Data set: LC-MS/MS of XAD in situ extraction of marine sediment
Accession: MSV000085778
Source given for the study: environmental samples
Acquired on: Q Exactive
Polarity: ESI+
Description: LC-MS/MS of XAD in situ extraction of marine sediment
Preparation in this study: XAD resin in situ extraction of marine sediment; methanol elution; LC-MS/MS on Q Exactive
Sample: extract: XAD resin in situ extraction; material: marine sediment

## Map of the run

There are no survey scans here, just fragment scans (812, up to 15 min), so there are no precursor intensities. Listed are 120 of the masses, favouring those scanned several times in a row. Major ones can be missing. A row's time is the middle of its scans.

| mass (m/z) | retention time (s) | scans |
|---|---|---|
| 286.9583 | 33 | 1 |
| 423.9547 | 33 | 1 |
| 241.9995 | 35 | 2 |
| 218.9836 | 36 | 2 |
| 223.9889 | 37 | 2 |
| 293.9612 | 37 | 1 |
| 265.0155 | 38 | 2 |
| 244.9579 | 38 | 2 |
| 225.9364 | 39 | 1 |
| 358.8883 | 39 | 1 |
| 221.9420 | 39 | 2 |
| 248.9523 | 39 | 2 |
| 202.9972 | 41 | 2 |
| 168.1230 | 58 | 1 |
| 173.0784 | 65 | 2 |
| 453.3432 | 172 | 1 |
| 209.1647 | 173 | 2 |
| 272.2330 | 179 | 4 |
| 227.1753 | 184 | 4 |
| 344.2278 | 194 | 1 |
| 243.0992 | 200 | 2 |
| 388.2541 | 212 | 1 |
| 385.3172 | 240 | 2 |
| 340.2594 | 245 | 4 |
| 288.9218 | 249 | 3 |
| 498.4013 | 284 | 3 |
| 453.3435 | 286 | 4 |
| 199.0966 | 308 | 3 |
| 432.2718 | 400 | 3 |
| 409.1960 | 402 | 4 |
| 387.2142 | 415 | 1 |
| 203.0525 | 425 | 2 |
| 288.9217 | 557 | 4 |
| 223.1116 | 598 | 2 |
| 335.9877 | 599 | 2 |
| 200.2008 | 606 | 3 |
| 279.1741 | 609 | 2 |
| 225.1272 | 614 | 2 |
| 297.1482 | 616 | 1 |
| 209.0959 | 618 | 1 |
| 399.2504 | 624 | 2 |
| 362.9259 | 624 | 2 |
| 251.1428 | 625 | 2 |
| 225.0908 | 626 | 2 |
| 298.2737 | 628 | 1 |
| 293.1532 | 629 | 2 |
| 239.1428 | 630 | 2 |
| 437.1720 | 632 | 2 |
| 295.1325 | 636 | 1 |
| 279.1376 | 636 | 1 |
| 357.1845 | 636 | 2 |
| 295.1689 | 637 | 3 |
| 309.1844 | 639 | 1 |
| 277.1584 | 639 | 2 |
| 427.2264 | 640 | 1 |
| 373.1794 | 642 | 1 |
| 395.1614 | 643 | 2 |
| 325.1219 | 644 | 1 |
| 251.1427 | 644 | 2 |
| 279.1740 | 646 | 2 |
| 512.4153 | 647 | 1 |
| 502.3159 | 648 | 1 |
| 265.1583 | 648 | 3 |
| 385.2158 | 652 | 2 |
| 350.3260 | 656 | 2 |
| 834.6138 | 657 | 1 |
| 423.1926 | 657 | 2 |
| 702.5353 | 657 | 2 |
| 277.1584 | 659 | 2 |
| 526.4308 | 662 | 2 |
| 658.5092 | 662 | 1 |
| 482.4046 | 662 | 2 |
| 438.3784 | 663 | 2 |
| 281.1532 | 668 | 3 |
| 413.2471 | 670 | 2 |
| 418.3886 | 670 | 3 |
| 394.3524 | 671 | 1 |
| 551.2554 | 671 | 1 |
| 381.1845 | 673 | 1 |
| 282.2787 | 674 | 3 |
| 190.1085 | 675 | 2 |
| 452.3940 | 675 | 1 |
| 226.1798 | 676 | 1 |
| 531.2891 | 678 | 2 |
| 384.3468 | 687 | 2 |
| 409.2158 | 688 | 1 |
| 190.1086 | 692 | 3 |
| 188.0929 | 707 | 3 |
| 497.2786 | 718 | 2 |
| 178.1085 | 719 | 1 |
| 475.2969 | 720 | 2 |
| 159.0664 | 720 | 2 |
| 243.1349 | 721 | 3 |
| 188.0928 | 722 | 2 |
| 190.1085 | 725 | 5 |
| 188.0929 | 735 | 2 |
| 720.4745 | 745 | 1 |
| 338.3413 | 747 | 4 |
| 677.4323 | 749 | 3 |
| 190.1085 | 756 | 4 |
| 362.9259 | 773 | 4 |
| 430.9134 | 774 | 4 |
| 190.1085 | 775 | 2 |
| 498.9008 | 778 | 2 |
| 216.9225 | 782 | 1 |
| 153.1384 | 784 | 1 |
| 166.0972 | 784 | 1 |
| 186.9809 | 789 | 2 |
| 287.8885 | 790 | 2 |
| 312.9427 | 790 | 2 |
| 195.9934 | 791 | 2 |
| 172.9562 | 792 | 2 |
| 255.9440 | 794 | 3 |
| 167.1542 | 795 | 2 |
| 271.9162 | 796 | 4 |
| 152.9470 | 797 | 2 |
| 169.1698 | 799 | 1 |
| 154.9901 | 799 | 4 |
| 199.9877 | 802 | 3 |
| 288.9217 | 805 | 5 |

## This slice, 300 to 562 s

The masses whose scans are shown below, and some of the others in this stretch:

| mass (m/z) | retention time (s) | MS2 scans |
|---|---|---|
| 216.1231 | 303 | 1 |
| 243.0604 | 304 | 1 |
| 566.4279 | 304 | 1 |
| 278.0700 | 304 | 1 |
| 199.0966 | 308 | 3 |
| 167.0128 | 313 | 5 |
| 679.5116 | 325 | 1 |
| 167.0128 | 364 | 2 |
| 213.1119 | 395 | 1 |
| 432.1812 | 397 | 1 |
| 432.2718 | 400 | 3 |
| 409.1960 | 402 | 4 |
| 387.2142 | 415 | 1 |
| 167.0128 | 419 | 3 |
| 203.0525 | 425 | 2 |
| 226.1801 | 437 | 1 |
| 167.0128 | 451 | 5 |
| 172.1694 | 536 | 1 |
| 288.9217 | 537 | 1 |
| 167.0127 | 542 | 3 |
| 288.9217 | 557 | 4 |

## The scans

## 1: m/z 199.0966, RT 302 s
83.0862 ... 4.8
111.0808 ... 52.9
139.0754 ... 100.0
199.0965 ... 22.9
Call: Likely formula C10H14O4 ([M+H]+, ion C10H15O4+). Confidence 0.78.
Peak formulas, by exact mass:
- 83.0862 C6H11+
- 111.0808 C7H11O+ loss of C3H4O3
- 139.0754 C8H11O2+ loss of C2H4O2
- 199.0965 C10H15O4+ (precursor)

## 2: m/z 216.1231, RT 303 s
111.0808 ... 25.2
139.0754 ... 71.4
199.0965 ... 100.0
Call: Elutes with scan 1, and the two masses fit one molecule, C10H14O4, as [M+H]+ there and [M+NH4]+ here. So this ion is probably C10H18NO4+.
Peak formulas, by exact mass:
- 111.0808 C7H11O+
- 139.0754 C8H11O2+ loss of C2H7NO2
- 199.0965 C10H15O4+ loss of NH3

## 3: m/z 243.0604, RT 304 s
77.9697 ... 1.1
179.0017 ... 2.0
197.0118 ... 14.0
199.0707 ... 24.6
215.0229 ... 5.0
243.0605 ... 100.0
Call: Elutes with scan 1, and together they fit one molecule, C10H14O4, as [M+H]+ there and [M+2Na-H]+ here. From this scan alone: Reads as calcium adduct ion (CaC9H17NO2S+). Confidence 0.58.

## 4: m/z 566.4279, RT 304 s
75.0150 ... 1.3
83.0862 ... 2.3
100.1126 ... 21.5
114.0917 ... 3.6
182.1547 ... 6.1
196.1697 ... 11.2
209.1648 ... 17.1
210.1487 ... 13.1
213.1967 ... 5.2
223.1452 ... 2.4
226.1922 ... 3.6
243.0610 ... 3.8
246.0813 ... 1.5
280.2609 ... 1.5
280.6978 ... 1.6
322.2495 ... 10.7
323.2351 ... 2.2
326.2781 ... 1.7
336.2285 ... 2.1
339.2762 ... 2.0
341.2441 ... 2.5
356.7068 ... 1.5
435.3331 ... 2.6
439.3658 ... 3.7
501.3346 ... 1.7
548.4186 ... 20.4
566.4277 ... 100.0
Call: Likely formula C30H55N5O5 ([M+H]+, ion C30H56N5O5+). Confidence 0.76.
Peak formulas, by exact mass:
- 83.0862 C6H11+
- 100.1126 C6H14N+
- 114.0917 C6H12NO+
- 182.1547 C11H20NO+
- 196.1697 C12H22NO+
- 209.1648 C12H21N2O+
- 210.1487 C12H20NO2+
- 213.1967 C12H25N2O+
- 223.1452 C12H19N2O2+
- 226.1922 C12H24N3O+
- 243.0610 C7H9N5O5+•
- 322.2495 C18H32N3O2+
- 336.2285 C18H30N3O3+
- 339.2762 C18H35N4O2+
- 341.2441 C18H33N2O4+
- 435.3331 C24H43N4O3+
- 439.3658 C24H47N4O3+
- 548.4186 C30H54N5O4+ loss of H2O
- 566.4277 C30H56N5O5+ (precursor)

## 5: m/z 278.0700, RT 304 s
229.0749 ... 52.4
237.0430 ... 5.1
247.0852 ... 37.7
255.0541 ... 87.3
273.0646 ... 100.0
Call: Reads as metal adduct ion. Confidence 0.68.

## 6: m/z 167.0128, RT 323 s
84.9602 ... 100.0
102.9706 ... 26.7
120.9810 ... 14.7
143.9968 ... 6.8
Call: Reads as inorganic or metal-containing ion. Confidence 0.80.

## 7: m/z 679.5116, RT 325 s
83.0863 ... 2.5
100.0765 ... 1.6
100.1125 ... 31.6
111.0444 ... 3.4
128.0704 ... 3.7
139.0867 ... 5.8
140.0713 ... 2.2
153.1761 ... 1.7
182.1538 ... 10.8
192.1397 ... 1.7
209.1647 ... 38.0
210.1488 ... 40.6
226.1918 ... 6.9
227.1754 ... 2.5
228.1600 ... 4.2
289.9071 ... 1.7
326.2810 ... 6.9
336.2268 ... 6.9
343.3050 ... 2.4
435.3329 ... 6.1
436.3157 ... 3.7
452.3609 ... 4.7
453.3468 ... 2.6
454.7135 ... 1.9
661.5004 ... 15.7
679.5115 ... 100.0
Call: [M+H]+ of C36H66N6O6; a weak lead is O=C1CCCCC(=O)NCCCCCCNC(=O)CCCCC(=O)NCCCCCCNC(=O)CCCCC(=O)NCCCCCCN1 or something close to it. Confidence 0.51. Class: Lactams.
Peak formulas, by exact mass:
- 83.0863 C6H11+
- 100.0765 C5H10NO+
- 100.1125 C6H14N+
- 111.0444 C6H7O2+
- 128.0704 C6H10NO2+
- 139.0867 C7H11N2O+
- 140.0713 C7H10NO2+
- 182.1538 C11H20NO+
- 192.1397 C12H18NO+
- 209.1647 C12H21N2O+
- 210.1488 C12H20NO2+
- 226.1918 C12H24N3O+
- 227.1754 C12H23N2O2+
- 228.1600 C12H22NO3+
- 326.2810 C18H36N3O2+
- 435.3329 C24H43N4O3+
- 436.3157 C19H42N5O6+
- 452.3609 C24H46N5O3+
- 679.5115 C36H67N6O6+ (precursor)
Possible structures for C36H66N6O6 [M+H]+ (probability):
- O=C1CCCCC(=O)NCCCCCCNC(=O)CCCCC(=O)NCCCCCCNC(=O)CCCCC(=O)NCCCCCCN1: 0.35
- not listed: 0.65

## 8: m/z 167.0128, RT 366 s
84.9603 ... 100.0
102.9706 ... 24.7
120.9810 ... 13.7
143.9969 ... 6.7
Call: Reads as inorganic or metal-containing ion. Confidence 0.80.

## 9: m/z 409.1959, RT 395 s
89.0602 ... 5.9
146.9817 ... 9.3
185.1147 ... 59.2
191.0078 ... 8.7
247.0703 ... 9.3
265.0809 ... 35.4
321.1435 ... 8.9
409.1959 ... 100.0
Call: [M+Na]+ of C16H35O8P; best candidate, uncertain: bis[2-(2-butoxyethoxy)ethyl] hydrogen phosphate, CCCCOCCOCCOP(=O)(O)OCCOCCOCCCC. Confidence 0.69. Class: Organic phosphoric acids and derivatives.
Peak formulas, by exact mass:
- 89.0602 C4H9O2+
- 146.9817 C2H5NaO4P+
- 185.1147 C8H18NaO3+
- 191.0078 C4H9NaO5P+
- 409.1959 C16H35NaO8P+ (precursor)
Possible structures for C16H35O8P [M+Na]+ (probability):
- bis[2-(2-butoxyethoxy)ethyl] hydrogen phosphate, CCCCOCCOCCOP(=O)(O)OCCOCCOCCCC: 0.69
- not listed: 0.31

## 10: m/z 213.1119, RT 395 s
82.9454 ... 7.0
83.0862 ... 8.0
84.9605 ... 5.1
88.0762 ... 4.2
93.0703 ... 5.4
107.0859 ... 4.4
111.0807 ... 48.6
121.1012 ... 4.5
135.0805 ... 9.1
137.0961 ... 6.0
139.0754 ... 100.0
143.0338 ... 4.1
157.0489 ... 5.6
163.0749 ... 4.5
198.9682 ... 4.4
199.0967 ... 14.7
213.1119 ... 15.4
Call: Composition C11H17O4+; not identified further. Confidence 0.99.
Peak formulas, by exact mass:
- 83.0862 C6H11+
- 93.0703 C7H9+
- 107.0859 C8H11+
- 111.0807 C7H11O+
- 121.1012 C9H13+ loss of C2H4O4
- 135.0805 C9H11O+ loss of C2H6O3
- 137.0961 C9H13O+ loss of C2H4O3
- 139.0754 C8H11O2+ loss of C3H6O2
- 143.0338 C6H7O4+ loss of C5H10
- 163.0749 C10H11O2+
- 199.0967 C10H15O4+ loss of CH2
- 213.1119 C11H17O4+ (precursor)

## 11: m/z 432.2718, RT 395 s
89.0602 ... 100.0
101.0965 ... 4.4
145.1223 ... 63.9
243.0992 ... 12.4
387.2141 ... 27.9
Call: Likely formula C18H39O8P ([M+NH4]+, ion C18H43NO8P+). Confidence 0.79.
Peak formulas, by exact mass:
- 89.0602 C4H9O2+
- 101.0965 C6H13O+
- 145.1223 C8H17O2+
- 243.0992 C8H20O6P+
- 387.2141 C16H36O8P+ loss of C2H7N

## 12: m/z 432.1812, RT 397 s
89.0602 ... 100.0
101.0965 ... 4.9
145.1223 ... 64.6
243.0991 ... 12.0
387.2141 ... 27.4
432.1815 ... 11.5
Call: Small ions: 145.1223 C8H17O2+, 89.0602 C4H9O2+.

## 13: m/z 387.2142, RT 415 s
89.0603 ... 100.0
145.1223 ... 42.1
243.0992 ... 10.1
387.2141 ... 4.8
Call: [M+H]+ of C16H35O8P; best candidate, uncertain: bis[2-(2-butoxyethoxy)ethyl] hydrogen phosphate, CCCCOCCOCCOP(=O)(O)OCCOCCOCCCC. Confidence 0.69. Class: Organic phosphoric acids and derivatives.
Peak formulas, by exact mass:
- 89.0603 C4H9O2+
- 145.1223 C8H17O2+
- 243.0992 C8H20O6P+
- 387.2141 C16H36O8P+ (precursor)
Possible structures for C16H35O8P [M+H]+ (probability):
- bis[2-(2-butoxyethoxy)ethyl] hydrogen phosphate, CCCCOCCOCCOP(=O)(O)OCCOCCOCCCC: 0.69
- not listed: 0.31

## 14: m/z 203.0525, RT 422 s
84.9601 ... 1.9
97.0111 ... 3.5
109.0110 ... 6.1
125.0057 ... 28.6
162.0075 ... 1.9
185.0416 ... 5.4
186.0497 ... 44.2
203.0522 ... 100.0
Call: [M+H]+ of C12H10OS; best candidate, uncertain: Diphenylsulfoxide, [O-][S+](c1ccccc1)c1ccccc1. Confidence 0.65. Class: Benzene and substituted derivatives.
Peak formulas, by exact mass:
- 97.0111 C5H5S+
- 109.0110 C6H5S+ loss of C6H6O
- 125.0057 C6H5OS+ loss of C6H6
- 185.0416 C12H9S+ loss of H2O
- 186.0497 C12H10S+•
- 203.0522 C12H11OS+ (precursor)
Possible structures for C12H10OS [M+H]+ (probability):
- Diphenylsulfoxide, [O-][S+](c1ccccc1)c1ccccc1: 0.65
- not listed: 0.35

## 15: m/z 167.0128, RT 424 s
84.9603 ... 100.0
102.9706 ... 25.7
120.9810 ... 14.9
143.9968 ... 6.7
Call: Reads as inorganic or metal-containing ion. Confidence 0.80.

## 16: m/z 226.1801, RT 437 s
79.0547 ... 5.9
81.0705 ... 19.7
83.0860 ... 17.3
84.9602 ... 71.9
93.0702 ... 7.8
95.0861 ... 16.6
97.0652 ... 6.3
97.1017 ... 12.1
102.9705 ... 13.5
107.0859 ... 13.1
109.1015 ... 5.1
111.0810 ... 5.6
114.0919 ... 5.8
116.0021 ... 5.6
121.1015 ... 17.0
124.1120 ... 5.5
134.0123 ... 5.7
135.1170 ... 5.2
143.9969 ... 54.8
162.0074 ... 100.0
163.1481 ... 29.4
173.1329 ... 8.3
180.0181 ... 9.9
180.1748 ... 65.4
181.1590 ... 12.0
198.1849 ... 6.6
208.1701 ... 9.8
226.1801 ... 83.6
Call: Tentative composition C13H24NO2+.

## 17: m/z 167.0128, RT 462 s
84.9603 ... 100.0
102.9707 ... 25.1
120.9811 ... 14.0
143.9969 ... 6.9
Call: Reads as inorganic or metal-containing ion. Confidence 0.80.

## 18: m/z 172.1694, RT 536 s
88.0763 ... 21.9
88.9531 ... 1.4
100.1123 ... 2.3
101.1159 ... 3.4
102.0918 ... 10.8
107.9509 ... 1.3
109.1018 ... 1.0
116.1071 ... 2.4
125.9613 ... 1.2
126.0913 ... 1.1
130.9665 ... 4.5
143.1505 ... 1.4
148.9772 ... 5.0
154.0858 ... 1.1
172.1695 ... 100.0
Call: Likely formula C10H21NO ([M+H]+, ion C10H22NO+). Confidence 0.97.
Peak formulas, by exact mass:
- 88.0763 C4H10NO+ loss of C6H12
- 100.1123 C6H14N+ loss of C4H8O
- 102.0918 C5H12NO+ loss of C5H10
- 109.1018 C8H13+
- 116.1071 C6H14NO+ loss of C4H8
- 172.1695 C10H22NO+ (precursor)
Possible structures for C10H21NO [M+H]+ (probability):
- Decanamide, CCCCCCCCCC(N)=O: 0.12
- N,N-Dimethyloctanamide, CCCCCCCC(=O)N(C)C: 0.07
- not listed: 0.81

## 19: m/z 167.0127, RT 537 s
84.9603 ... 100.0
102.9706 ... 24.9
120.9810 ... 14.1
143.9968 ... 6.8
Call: Reads as inorganic or metal-containing ion. Confidence 0.80.

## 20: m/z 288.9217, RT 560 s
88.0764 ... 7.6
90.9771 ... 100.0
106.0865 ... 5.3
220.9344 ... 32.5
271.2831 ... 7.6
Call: Reads as inorganic or metal-containing ion. Confidence 0.80.

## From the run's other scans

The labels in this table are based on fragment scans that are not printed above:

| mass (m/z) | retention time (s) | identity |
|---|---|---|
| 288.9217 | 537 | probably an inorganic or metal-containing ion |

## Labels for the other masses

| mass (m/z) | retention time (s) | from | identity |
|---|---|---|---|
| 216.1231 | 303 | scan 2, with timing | probably [M+NH4]+ of the molecule that gives 199.0966 (C10H14O4) |
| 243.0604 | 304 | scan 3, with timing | probably [M+2Na-H]+ of the molecule that gives 199.0966 (C10H14O4) |
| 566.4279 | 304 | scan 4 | probably C30H55N5O5 [M+H]+ |
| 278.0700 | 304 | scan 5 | probably a metal adduct ion |
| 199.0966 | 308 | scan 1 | probably C10H14O4 [M+H]+ |
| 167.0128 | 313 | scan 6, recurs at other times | probably an inorganic or metal-containing ion (perhaps background, or a peak's tail) |
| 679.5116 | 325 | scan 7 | tentatively O=C1CCCCC(=O)NCCCCCCNC(=O)CCCCC(=O)NCCCCCCNC(=O)CCCCC(=O)NCCCCCCN1 or an isomer, C36H66N6O6 [M+H]+, usually a lab contaminant |
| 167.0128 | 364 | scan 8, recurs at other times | probably an inorganic or metal-containing ion (perhaps background, or a peak's tail) |
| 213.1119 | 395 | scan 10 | C11H17O4+ |
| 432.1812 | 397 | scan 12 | unassigned |
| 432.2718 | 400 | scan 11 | probably C18H39O8P [M+NH4]+ |
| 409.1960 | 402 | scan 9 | tentatively bis[2-(2-butoxyethoxy)ethyl] hydrogen phosphate, C16H35O8P [M+Na]+, usually a lab contaminant |
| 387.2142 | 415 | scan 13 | tentatively bis[2-(2-butoxyethoxy)ethyl] hydrogen phosphate, C16H35O8P [M+H]+, usually a lab contaminant |
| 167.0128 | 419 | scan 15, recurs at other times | probably an inorganic or metal-containing ion (perhaps background, or a peak's tail) |
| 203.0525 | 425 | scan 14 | tentatively Diphenylsulfoxide, C12H10OS [M+H]+, usually a lab contaminant |
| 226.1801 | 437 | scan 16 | tentatively C13H24NO2+ |
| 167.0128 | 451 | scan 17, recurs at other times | probably an inorganic or metal-containing ion (perhaps background, or a peak's tail) |
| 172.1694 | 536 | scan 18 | probably C10H21NO [M+H]+ |
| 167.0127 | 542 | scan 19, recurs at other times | probably an inorganic or metal-containing ion (perhaps background, or a peak's tail) |
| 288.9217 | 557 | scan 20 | probably an inorganic or metal-containing ion |

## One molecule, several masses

- At 308 s, 3 masses probably come from one molecule, C10H14O4: 199.0966 [M+H]+, 216.1231 [M+NH4]+ and 243.0604 [M+2Na-H]+.